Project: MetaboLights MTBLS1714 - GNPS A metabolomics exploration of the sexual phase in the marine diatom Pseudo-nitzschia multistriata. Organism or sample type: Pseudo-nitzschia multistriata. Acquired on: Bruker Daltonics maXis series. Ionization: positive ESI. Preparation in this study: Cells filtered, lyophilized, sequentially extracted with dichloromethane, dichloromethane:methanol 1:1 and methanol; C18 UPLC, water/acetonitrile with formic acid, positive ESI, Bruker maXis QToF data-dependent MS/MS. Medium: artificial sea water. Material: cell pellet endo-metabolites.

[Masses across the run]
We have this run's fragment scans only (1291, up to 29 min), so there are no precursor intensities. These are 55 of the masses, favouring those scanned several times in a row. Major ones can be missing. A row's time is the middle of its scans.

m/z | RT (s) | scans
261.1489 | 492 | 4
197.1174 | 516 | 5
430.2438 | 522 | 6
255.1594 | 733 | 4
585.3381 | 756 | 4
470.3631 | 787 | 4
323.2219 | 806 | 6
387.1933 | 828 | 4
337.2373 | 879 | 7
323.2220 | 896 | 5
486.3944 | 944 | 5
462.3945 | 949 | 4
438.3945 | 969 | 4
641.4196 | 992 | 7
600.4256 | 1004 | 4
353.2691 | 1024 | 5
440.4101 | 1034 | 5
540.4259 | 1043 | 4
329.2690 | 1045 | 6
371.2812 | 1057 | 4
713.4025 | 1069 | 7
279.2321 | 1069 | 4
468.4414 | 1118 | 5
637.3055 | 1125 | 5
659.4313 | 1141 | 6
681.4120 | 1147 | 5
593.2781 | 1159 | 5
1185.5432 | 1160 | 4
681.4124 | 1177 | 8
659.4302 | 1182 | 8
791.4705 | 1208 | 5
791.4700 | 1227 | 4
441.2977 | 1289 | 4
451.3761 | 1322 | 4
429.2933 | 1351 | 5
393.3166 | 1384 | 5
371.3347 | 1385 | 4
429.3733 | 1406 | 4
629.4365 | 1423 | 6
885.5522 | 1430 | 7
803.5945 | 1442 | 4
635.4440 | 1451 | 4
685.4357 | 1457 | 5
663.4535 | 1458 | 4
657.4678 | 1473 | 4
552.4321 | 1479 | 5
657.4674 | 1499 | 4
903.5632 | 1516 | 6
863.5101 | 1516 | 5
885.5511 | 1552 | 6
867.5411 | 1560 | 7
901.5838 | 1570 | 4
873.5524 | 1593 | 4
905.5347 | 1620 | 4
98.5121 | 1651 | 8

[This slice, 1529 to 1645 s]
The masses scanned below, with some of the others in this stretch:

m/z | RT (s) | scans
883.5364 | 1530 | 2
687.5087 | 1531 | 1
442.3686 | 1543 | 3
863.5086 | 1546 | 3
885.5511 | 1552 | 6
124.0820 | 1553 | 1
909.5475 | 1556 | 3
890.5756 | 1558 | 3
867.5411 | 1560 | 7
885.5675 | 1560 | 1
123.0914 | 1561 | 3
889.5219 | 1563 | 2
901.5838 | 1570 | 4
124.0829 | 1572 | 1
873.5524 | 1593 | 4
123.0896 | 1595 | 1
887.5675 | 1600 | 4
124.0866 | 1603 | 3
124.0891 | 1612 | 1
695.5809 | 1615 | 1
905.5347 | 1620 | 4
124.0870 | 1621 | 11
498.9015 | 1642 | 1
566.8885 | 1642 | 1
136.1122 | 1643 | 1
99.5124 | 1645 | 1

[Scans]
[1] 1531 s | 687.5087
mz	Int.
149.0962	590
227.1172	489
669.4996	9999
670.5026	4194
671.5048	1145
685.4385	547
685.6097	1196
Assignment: Mass differences fit H2O to 669.4996. Small ions: 149.0962 C10H13O+.

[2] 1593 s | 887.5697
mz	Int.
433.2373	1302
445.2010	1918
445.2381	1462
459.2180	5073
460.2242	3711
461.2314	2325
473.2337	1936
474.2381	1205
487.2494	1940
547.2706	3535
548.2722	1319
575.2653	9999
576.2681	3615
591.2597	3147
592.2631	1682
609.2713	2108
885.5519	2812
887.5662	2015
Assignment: Best ion formula, uncertain: C55H75N4O6+. This spectrum alone may not be enough to confirm it. (p = 0.65).
Structure candidates for C55H74N4O6 [M+H]+, most likely first: Bacteriochlorophyll B, CC=C1c2cc3[nH]c4c(c3C)C(=O)C(C(=O)OC)c4c3nc(cc4[nH]c(cc(n2)C1C)c(C(C)=O)c4C)C(C)C3CCC(=O)OCC=C(C)CCCC(C)CCCC(C)CCCC(C)C (10%); C=Cc1c2[nH]c(c1C)C=C1NC(=C3c4[nH]c(c(C)c4C(=O)C3C(=O)OC)C=c3[nH]c(c(C=O)c3CC)=C2)C(CCC(=O)OCC=C(C)CCCC(C)CCCC(C)CCCC(C)C)C1C (3%); not listed (87%)
Assigned peaks: 433.2373 = C28H33O4+; 445.2010 = C28H29O5+; 460.2242 = C27H30N3O4+; 474.2381 = C28H32N3O4+; 547.2706 = C34H35N4O3+; 575.2653 = C35H35N4O4+; 591.2597 = C35H35N4O5+; 609.2713 = C35H37N4O6+; 887.5662 = C55H75N4O6+ (precursor)

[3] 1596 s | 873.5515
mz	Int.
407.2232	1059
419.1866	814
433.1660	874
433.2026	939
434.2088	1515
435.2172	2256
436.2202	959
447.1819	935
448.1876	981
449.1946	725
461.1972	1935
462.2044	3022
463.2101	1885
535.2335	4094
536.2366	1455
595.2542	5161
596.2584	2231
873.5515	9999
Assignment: Best ion formula, uncertain: C54H73N4O6+. (p = 0.69). Class: Tetrapyrroles and derivatives.
Structure candidates for C54H72N4O6 [M+H]+, most likely first: CCC1=C(C)C2=NC1=CC1=NC3=C(C4=NC(=CC5=NC(=C2)C(C)=C5C)C(C)C4CCC(=O)OCC=C(C)CCCC(C)CCCC(C)CCCC(C)C)C(O)(C(=O)OC)C(=O)C3=C1C (24%); CCC1=C(C)c2cc3[nH]c(cc4nc(c5c6[nH]c(cc1n2)c(C)c6C(=O)C5C(=O)OC)C(CCC(=O)OCC=C(C)CCCC(C)CCCC(C)CCCC(C)C)C4C)c(C)c3C=O (23%); C=CC1=C(C)C2=NC1=CC1=NC(=CC3=C(C)C4=C(O)C(O)(C(=O)OC)C(=C5NC(=C2)CC5CCC(=O)OCC=C(C)CCCC(C)CCCC(C)CCCC(C)C)C4=N3)C(CC)=C1C (7%); not listed (46%)
Assigned peaks: 434.2088 = C25H28N3O4+; 448.1876 = C25H26N3O5+; 449.1946 = C25H27N3O5+•; 463.2101 = C26H29N3O5+•; 535.2335 = C32H31N4O4+; 595.2542 = C34H35N4O6+; 873.5515 = C54H73N4O6+ (precursor)

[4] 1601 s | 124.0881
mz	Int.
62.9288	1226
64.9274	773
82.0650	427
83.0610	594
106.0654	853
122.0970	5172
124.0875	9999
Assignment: Small ions: 83.0610 C4H7N2+, 82.0650 C5H8N+.

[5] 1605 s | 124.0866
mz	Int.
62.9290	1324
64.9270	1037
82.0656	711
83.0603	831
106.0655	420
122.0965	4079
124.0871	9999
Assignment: Best ion formula, uncertain: C6H10N3+.

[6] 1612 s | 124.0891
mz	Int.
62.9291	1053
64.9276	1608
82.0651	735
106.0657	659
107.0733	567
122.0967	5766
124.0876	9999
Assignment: Not annotated.

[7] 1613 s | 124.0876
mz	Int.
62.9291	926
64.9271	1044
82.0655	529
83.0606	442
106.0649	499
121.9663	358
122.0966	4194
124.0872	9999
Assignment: Best ion formula, uncertain: C6H10N3+.

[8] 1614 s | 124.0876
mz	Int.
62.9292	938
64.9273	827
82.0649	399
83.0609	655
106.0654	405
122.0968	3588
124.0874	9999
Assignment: Best ion formula, uncertain: C6H10N3+.

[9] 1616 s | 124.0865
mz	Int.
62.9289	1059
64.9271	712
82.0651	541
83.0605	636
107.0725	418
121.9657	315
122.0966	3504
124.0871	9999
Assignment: Best ion formula, uncertain: C6H10N3+. This spectrum alone may not be enough to confirm it.

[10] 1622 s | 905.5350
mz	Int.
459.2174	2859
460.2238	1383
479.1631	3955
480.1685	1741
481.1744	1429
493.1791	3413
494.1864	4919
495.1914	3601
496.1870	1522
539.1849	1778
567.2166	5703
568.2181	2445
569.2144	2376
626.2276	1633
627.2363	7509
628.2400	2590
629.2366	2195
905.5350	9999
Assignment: Best ion formula, uncertain: C55H74ClN4O5+. (p = 0.55).
Structure candidates for C55H73ClN4O5 [M+H]+, most likely first: C=CC1=C(C)C2=NC1=CC1=NC(=CC3=C(C)C4=C(O)C(C(=O)OC)C(=C5NC(=C2Cl)C(C)C5CCC(=O)OCC=C(C)CCCC(C)CCCC(C)CCCC(C)C)C4=N3)C(CC)=C1C (24%); not listed (76%)
Assigned peaks: 495.1914 = C30H27N2O5+; 496.1870 = C29H26N3O5+; 539.1849 = C31H28ClN4O3+; 567.2166 = C33H32ClN4O3+; 626.2276 = C35H35ClN4O5+•; 627.2363 = C35H36ClN4O5+; 905.5350 = C55H74ClN4O5+ (precursor)

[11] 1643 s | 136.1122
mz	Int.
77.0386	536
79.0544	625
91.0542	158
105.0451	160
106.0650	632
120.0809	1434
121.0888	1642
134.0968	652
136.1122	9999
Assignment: The ion is C9H14N+. (p = 1.00).
Assigned peaks: 77.0386 = C6H5+ (loss of C3H9N); 79.0544 = C6H7+ (loss of C3H7N); 91.0542 = C7H7+ (loss of C2H7N); 106.0650 = C7H8N+ (loss of C2H6); 120.0809 = C8H10N+ (loss of CH4); 121.0888 = C8H11N+•; 136.1122 = C9H14N+ (precursor)

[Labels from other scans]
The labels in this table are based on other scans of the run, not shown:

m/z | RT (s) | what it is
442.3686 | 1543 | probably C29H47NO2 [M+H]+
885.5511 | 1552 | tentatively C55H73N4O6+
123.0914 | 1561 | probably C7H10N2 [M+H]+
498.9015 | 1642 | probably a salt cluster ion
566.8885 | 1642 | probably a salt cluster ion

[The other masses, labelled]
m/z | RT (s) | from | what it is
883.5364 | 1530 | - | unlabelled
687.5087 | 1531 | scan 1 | unlabelled
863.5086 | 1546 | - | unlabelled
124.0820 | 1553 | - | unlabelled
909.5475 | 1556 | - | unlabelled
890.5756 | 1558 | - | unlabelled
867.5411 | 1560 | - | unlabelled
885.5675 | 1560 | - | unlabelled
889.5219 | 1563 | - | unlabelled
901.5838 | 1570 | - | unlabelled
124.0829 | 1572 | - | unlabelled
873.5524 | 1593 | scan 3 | tentatively C54H73N4O6+
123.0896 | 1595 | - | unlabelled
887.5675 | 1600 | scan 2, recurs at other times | tentatively C55H75N4O6+ (perhaps background, or a peak's tail)
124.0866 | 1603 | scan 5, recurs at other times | tentatively C6H10N3+ (perhaps background, or a peak's tail)
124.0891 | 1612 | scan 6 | unlabelled
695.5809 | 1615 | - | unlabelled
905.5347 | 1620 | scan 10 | tentatively C55H74ClN4O5+
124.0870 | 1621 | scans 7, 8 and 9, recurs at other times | tentatively C6H10N3+ (perhaps background, or a peak's tail)
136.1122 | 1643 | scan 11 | C9H14N+
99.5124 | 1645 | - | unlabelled